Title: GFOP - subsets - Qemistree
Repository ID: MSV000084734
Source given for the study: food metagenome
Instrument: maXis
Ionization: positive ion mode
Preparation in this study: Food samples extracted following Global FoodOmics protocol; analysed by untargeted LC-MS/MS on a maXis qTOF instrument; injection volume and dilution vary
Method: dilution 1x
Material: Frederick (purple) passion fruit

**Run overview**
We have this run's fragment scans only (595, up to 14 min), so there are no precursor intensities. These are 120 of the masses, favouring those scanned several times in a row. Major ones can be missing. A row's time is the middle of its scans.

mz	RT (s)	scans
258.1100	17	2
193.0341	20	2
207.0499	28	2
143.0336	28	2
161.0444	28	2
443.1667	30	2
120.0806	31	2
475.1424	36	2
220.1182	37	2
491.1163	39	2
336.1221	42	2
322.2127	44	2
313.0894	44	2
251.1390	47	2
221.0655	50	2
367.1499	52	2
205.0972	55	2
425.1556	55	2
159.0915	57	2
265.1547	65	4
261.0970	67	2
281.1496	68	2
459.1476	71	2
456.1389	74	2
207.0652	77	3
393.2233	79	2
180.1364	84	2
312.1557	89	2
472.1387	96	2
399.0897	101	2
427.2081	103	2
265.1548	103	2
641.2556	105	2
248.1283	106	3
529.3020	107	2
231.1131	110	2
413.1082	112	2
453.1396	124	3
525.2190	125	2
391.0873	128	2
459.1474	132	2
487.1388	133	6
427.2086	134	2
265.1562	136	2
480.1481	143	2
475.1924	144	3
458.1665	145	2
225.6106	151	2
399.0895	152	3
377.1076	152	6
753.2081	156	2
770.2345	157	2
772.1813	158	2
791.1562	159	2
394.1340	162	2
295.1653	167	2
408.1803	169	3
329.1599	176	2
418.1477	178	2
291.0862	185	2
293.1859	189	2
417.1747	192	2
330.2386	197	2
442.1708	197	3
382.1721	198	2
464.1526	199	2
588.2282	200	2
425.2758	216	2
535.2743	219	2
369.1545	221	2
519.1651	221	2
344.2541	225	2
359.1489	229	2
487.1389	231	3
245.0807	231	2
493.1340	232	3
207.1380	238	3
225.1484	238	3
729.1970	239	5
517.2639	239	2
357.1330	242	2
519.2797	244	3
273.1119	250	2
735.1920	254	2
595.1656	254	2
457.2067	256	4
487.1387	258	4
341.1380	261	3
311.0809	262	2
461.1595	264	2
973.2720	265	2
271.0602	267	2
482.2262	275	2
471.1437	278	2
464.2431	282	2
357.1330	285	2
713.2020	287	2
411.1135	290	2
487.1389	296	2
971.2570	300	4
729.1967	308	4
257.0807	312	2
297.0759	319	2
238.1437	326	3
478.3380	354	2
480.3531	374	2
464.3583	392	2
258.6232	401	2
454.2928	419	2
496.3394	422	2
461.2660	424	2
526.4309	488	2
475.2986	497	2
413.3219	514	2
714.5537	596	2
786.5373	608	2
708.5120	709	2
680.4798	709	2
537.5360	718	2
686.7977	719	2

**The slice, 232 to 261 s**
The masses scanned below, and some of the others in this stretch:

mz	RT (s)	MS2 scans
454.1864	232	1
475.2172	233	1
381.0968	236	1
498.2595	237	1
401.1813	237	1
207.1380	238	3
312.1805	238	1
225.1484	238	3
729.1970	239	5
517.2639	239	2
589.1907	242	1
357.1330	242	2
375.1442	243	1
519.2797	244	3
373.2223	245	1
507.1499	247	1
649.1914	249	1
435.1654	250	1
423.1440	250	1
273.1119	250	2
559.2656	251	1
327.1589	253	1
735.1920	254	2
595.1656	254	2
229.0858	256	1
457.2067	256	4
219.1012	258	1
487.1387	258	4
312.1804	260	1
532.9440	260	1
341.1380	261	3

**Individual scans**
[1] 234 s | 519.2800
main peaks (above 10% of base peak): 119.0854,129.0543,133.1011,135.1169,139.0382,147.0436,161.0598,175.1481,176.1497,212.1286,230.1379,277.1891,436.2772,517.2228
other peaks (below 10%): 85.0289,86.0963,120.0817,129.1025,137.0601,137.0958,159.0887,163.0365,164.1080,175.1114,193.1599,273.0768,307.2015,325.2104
Tentative composition C25H43O11+. Confidence 0.54.
Assigned peaks:
  175.1481 C13H19+
  175.1114 C12H15O+
  161.0598 C10H9O2+
  147.0436 C9H7O2+
  139.0382 C7H7O3+
  137.0958 C9H13O+
  137.0601 C8H9O2+
  135.1169 C10H15+
  133.1011 C10H13+
  129.0543 C6H9O3+
  119.0854 C9H11+
  85.0289 C4H5O2+

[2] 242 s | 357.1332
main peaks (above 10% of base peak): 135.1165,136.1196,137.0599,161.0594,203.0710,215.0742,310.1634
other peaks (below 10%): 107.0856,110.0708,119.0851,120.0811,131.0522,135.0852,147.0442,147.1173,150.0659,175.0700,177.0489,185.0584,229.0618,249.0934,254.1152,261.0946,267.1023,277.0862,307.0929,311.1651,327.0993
Tentative composition C20H21O6+. Confidence 0.56.
Assigned peaks:
  277.0862 C18H13O3+
  203.0710 C12H11O3+ (loss of C8H10O3)
  161.0594 C10H9O2+ (loss of C10H12O4)
  147.1173 C11H15+
  147.0442 C9H7O2+
  137.0599 C8H9O2+
  135.1165 C10H15+
  119.0851 C9H11+
  107.0856 C8H11+

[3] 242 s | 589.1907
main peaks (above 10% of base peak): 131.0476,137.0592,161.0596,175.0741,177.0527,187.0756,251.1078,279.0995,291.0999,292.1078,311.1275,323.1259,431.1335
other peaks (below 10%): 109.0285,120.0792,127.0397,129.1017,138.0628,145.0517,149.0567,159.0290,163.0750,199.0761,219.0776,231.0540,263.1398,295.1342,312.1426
Ion formula C29H33O13+; adduct and structure open. Confidence 0.99.
Assigned peaks:
  431.1335 C22H23O9+ (loss of C7H10O4)
  311.1275 C19H19O4+
  199.0761 C13H11O2+
  187.0756 C12H11O2+
  163.0750 C10H11O2+
  161.0596 C10H9O2+
  159.0290 C6H7O5+
  137.0592 C8H9O2+
  127.0397 C6H7O3+
  109.0285 C6H5O2+

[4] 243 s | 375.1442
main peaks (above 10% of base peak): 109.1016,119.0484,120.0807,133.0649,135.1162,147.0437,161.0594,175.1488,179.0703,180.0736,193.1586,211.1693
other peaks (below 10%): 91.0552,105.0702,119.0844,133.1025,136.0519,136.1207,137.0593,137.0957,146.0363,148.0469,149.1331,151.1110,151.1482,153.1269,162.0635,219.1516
Low-mass fragments fit 151.1482 C11H19+, 137.0957 C9H13O+, 135.1162 C10H15+, 120.0807 C8H10N+.

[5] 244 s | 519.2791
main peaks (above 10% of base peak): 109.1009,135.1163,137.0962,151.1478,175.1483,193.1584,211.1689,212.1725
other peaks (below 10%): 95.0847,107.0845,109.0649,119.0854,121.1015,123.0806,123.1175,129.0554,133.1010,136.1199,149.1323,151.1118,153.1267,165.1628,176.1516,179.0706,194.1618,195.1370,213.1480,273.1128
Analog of 2-Cyclohexen-1-one, 3,5,5-trimethyl-4-[3-[(6-O-beta-D-xylopyranosyl-beta-D-glucopyranosyl)oxy]butyl]- (CC1=C(CCC(C)OC2OC(COC3OCC(O)C(O)C3O)C(O)C(O)C2O)C(C)(C)CC(=O)C1); mass difference +14.0157, +CH2. So [M+H]+ of C25H42O11. Most simply one more CH2 (methylated form or homolog), position undetermined. The link is tentative.
Assigned peaks:
  211.1689 C13H23O2+
  193.1584 C13H21O+
  175.1483 C13H19+
  165.1628 C12H21+
  153.1267 C10H17O+
  151.1478 C11H19+
  151.1118 C10H15O+
  149.1323 C11H17+
  137.0962 C9H13O+
  135.1163 C10H15+
  133.1010 C10H13+
  123.1175 C9H15+
  123.0806 C8H11O+
  121.1015 C9H13+
  119.0854 C9H11+
  109.1009 C8H13+
  109.0649 C7H9O+
  107.0845 C8H11+
  95.0847 C7H11+

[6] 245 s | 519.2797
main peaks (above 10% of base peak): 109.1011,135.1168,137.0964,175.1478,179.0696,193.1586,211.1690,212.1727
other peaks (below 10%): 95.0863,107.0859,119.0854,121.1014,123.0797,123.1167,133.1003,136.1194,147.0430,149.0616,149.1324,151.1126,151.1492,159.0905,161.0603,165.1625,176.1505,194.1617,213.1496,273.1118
Ion formula C25H43O11+; adduct and structure open. Confidence 0.94. Likely class: Fatty Acyls.
Assigned peaks:
  273.1118 C16H17O4+
  211.1690 C13H23O2+
  193.1586 C13H21O+
  179.0696 C10H11O3+
  175.1478 C13H19+
  149.1324 C11H17+
  147.0430 C9H7O2+
  137.0964 C9H13O+
  135.1168 C10H15+
  133.1003 C10H13+
  123.1167 C9H15+
  123.0797 C8H11O+
  119.0854 C9H11+
  109.1011 C8H13+
  107.0859 C8H11+
  95.0863 C7H11+

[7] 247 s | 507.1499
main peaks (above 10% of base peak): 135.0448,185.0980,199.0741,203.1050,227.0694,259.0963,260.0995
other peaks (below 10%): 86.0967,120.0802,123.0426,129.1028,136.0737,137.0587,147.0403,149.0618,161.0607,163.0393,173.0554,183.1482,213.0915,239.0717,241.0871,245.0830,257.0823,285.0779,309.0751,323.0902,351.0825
Ion C24H27O12+, likely [M+H]+ of C24H26O12; structure open. Confidence 0.80.
Assigned peaks:
  323.0902 C19H15O5+ (loss of C5H12O7)
  309.0751 C18H13O5+ (loss of C6H14O7)
  259.0963 C15H15O4+
  227.0694 C14H11O3+
  213.0915 C14H13O2+
  199.0741 C13H11O2+
  163.0393 C9H7O3+
  137.0587 C8H9O2+
  135.0448 C8H7O2+

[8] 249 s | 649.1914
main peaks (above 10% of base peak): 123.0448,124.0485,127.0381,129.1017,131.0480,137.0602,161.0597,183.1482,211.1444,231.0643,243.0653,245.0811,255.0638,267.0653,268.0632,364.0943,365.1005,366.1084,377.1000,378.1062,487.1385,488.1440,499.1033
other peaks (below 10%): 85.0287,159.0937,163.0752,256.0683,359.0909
Mass differences fit C6H10O5 to 487.1385. Low-mass fragments fit 129.1017 C6H13N2O+, 85.0287 C4H5O2+.

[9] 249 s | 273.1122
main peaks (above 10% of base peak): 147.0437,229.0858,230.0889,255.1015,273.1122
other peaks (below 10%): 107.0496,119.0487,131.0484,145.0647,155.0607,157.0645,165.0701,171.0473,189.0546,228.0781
Ion formula C16H17O4+; adduct and structure open. Confidence 1.00.
Assigned peaks:
  273.1122 C16H17O4+ precursor
  255.1015 C16H15O3+ (loss of H2O)
  229.0858 C14H13O3+ (loss of C2H4O)
  189.0546 C11H9O3+ (loss of C5H8O)
  157.0645 C11H9O+ (loss of C5H8O3)
  147.0437 C9H7O2+ (loss of C7H10O2)
  145.0647 C10H9O+ (loss of C6H8O3)

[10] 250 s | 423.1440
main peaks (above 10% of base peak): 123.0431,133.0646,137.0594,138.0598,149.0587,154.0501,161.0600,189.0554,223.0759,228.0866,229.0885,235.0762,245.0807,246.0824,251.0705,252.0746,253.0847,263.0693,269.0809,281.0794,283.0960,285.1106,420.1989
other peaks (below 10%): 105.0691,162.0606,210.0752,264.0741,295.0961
Tentative composition C24H23O7+. Confidence 0.52.
Assigned peaks:
  295.0961 C18H15O4+ (loss of C6H8O3)
  283.0960 C17H15O4+ (loss of C7H8O3)
  269.0809 C16H13O4+ (loss of C8H10O3)
  263.0693 C17H11O3+ (loss of C7H12O4)
  253.0847 C16H13O3+ (loss of C8H10O4)
  251.0705 C16H11O3+ (loss of C8H12O4)
  245.0807 C14H13O4+ (loss of C10H10O3)
  223.0759 C15H11O2+
  189.0554 C11H9O3+
  161.0600 C10H9O2+
  149.0587 C9H9O2+
  137.0594 C8H9O2+
  133.0646 C9H9O+
  123.0431 C7H7O2+
  105.0691 C8H9+

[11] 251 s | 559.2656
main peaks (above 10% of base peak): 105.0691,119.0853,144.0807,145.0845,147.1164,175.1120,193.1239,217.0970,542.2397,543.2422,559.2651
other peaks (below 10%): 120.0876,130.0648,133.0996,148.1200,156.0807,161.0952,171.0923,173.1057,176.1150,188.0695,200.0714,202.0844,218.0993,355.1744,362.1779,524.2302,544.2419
Mass differences fit NH3 to 542.2397. Low-mass fragments fit 156.0807 C11H10N+, 147.1164 C11H15+, 144.0807 C10H10N+, 130.0648 C9H8N+, 119.0853 C9H11+.

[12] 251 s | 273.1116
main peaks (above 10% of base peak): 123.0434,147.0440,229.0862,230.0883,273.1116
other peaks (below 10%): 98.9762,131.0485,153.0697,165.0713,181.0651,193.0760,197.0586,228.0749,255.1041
Ion C16H17O4+, likely [M+H]+ of C16H16O4; structure open. Confidence 0.94.
Assigned peaks:
  273.1116 C16H17O4+ precursor
  229.0862 C14H13O3+ (loss of C2H4O)
  197.0586 C13H9O2+ (loss of C3H8O2)
  181.0651 C13H9O+ (loss of C3H8O3)
  153.0697 C12H9+ (loss of C4H8O4)
  147.0440 C9H7O2+ (loss of C7H10O2)
  131.0485 C9H7O+ (loss of C7H10O3)
  123.0434 C7H7O2+ (loss of C9H10O2)

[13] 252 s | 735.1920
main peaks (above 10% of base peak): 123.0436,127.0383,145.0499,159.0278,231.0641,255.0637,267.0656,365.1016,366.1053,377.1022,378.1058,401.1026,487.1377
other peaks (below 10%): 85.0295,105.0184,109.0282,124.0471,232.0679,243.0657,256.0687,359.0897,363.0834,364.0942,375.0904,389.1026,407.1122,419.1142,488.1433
Ion C37H35O16+, likely [M+H]+ of C37H34O16; structure open. Confidence 0.90.
Assigned peaks:
  487.1377 C28H23O8+
  407.1122 C23H19O7+
  401.1026 C24H17O6+
  389.1026 C23H17O6+
  377.1022 C22H17O6+
  365.1016 C21H17O6+
  267.0656 C16H11O4+
  243.0657 C14H11O4+
  231.0641 C13H11O4+
  159.0278 C6H7O5+
  145.0499 C6H9O4+
  127.0383 C6H7O3+
  123.0436 C7H7O2+
  109.0282 C6H5O2+
  105.0184 C3H5O4+

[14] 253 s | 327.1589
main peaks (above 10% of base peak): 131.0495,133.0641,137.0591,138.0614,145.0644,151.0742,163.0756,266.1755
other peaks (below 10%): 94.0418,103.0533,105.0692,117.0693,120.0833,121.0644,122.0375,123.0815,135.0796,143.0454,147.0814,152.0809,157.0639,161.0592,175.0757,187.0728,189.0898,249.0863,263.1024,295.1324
Ion formula C20H23O4+; adduct and structure open. Confidence 1.00.
Assigned peaks:
  175.0757 C11H11O2+ (loss of C9H12O2)
  163.0756 C10H11O2+ (loss of C10H12O2)
  151.0742 C9H11O2+ (loss of C11H12O2)
  145.0644 C10H9O+ (loss of C10H14O3)
  137.0591 C8H9O2+ (loss of C12H14O2)
  135.0796 C9H11O+ (loss of C11H12O3)
  133.0641 C9H9O+ (loss of C11H14O3)
  131.0495 C9H7O+ (loss of C11H16O3)
  105.0692 C8H9+
  103.0533 C8H7+

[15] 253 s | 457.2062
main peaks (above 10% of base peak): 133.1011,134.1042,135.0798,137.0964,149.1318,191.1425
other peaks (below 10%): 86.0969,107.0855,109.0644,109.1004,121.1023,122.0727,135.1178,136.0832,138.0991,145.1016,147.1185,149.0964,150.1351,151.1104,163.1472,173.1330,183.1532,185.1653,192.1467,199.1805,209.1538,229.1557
Ion formula C22H33O10+; adduct and structure open. Confidence 1.00.
Assigned peaks:
  209.1538 C13H21O2+
  191.1425 C13H19O+
  173.1330 C13H17+
  163.1472 C12H19+
  149.1318 C11H17+
  137.0964 C9H13O+
  135.0798 C9H11O+
  133.1011 C10H13+
  107.0855 C8H11+

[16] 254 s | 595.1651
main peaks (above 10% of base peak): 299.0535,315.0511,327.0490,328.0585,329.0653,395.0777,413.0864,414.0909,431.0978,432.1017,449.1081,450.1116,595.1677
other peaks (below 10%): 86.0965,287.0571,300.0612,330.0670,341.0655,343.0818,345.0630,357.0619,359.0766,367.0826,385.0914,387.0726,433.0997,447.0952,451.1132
Ion formula C27H31O15+; adduct and structure open. Confidence 1.00. Likely class: Flavonoids.
Assigned peaks:
  595.1677 C27H31O15+ precursor
  449.1081 C21H21O11+ (loss of C6H10O4)
  431.0978 C21H19O10+ (loss of C6H12O5)
  413.0864 C21H17O9+ (loss of C6H14O6)
  385.0914 C20H17O8+
  359.0766 C18H15O8+
  341.0655 C18H13O7+
  329.0653 C17H13O7+
  327.0490 C17H11O7+

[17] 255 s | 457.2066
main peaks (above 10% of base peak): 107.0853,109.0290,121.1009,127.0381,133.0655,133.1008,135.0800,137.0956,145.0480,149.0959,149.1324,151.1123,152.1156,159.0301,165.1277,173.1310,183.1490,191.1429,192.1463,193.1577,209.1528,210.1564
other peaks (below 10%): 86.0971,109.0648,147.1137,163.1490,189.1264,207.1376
Ion C22H33O10+, likely [M+H]+ of C22H32O10; structure open. Confidence 0.92. Likely class: Fatty Acyls.
Assigned peaks:
  209.1528 C13H21O2+
  207.1376 C13H19O2+
  193.1577 C13H21O+
  191.1429 C13H19O+
  189.1264 C13H17O+
  165.1277 C11H17O+
  151.1123 C10H15O+
  149.1324 C11H17+
  149.0959 C10H13O+
  137.0956 C9H13O+
  135.0800 C9H11O+
  133.1008 C10H13+
  133.0655 C9H9O+
  127.0381 C6H7O3+
  121.1009 C9H13+
  109.0648 C7H9O+
  109.0290 C6H5O2+
  107.0853 C8H11+
Candidates for C22H32O10 [M+H]+, with the chance of each:
  19% CC1=CC(=O)CC(C)(C)C1C=CC(C)OC1OC(COC(=O)CC(=O)O)C(O)C(O)C1O (in silico)
  81% not listed

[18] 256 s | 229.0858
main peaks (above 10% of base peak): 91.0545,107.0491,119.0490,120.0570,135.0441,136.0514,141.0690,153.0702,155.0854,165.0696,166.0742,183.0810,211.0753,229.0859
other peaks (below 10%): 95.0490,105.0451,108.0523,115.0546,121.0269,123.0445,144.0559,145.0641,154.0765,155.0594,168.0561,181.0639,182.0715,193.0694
Ion formula C14H13O3+; adduct and structure open. Confidence 1.00.
Assigned peaks:
  229.0859 C14H13O3+ precursor
  211.0753 C14H11O2+ (loss of H2O)
  183.0810 C13H11O+ (loss of CH2O2)
  182.0715 C13H10O+•
  181.0639 C13H9O+ (loss of CH4O2)
  165.0696 C13H9+ (loss of CH2O2 + H2O)
  155.0854 C12H11+ (loss of C2H2O3)
  153.0702 C12H9+ (loss of C2H4O3)
  145.0641 C10H9O+ (loss of C4H4O2)
  141.0690 C11H9+ (loss of C3H4O3)
  136.0514 C8H8O2+•
  135.0441 C8H7O2+ (loss of C6H6O)
  123.0445 C7H7O2+ (loss of C7H6O)
  120.0570 C8H8O+•
  119.0490 C8H7O+ (loss of C6H6O2)
  115.0546 C9H7+ (loss of C5H6O3)
  107.0491 C7H7O+ (loss of C7H6O2)
  95.0490 C6H7O+ (loss of C8H6O2)
  91.0545 C7H7+ (loss of C7H6O3)

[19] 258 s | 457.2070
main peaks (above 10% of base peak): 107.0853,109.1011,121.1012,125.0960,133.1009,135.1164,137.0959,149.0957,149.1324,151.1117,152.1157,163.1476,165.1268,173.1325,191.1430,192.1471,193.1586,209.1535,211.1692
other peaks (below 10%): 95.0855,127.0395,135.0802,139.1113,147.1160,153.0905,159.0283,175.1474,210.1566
Ion formula C22H33O10+; adduct and structure open. Confidence 0.95.
Assigned peaks:
  211.1692 C13H23O2+
  209.1535 C13H21O2+
  193.1586 C13H21O+
  191.1430 C13H19O+
  175.1474 C13H19+
  173.1325 C13H17+
  165.1268 C11H17O+
  163.1476 C12H19+
  159.0283 C6H7O5+
  153.0905 C9H13O2+
  151.1117 C10H15O+
  149.1324 C11H17+
  149.0957 C10H13O+
  147.1160 C11H15+
  139.1113 C9H15O+
  137.0959 C9H13O+
  135.1164 C10H15+
  135.0802 C9H11O+
  133.1009 C10H13+
  127.0395 C6H7O3+
  125.0960 C8H13O+
  121.1012 C9H13+
  109.1011 C8H13+
  107.0853 C8H11+
  95.0855 C7H11+

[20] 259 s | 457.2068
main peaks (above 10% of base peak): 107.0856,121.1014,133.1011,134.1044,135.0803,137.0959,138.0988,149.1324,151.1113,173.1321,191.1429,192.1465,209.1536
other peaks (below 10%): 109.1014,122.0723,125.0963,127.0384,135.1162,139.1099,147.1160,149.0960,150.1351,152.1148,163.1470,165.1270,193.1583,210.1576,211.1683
Ion formula C22H33O10+; adduct and structure open. Confidence 1.00. Likely class: Fatty Acyls.
Assigned peaks:
  209.1536 C13H21O2+
  193.1583 C13H21O+
  191.1429 C13H19O+
  173.1321 C13H17+
  165.1270 C11H17O+
  163.1470 C12H19+
  151.1113 C10H15O+
  149.1324 C11H17+
  149.0960 C10H13O+
  147.1160 C11H15+
  137.0959 C9H13O+
  135.1162 C10H15+
  135.0803 C9H11O+
  133.1011 C10H13+
  127.0384 C6H7O3+
  125.0963 C8H13O+
  121.1014 C9H13+
  109.1014 C8H13+
  107.0856 C8H11+

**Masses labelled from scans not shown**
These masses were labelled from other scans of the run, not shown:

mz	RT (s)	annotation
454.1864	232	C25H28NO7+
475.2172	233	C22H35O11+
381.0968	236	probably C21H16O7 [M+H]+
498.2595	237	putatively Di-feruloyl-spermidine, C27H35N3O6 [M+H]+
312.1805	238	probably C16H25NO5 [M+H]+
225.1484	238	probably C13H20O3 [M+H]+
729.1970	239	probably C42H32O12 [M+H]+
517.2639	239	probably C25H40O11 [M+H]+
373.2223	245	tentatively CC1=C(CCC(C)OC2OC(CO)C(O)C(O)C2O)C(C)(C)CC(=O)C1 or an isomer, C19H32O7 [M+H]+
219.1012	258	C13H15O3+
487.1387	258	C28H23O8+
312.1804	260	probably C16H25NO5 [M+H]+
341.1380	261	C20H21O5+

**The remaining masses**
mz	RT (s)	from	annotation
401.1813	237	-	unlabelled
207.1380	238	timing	probably [M+H-H2O]+ of the molecule that gives 225.1484 (C13H20O3)
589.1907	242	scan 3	C29H33O13+
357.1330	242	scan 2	tentatively C20H21O6+
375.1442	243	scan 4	unlabelled
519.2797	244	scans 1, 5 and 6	probably C25H42O11 [M+H]+
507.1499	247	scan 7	probably C24H26O12 [M+H]+
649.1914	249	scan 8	unlabelled
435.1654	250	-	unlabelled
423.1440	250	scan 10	tentatively C24H23O7+
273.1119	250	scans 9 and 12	probably C16H16O4 [M+H]+
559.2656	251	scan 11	unlabelled
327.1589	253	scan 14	C20H23O4+
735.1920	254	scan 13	probably C37H34O16 [M+H]+
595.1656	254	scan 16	C27H31O15+
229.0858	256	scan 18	C14H13O3+
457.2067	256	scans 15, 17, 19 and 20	probably C22H32O10 [M+H]+
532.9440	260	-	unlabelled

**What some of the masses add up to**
- At 238 s, 2 masses probably come from one molecule, C13H20O3: 225.1484 [M+H]+ and 207.1380 [M+H-H2O]+.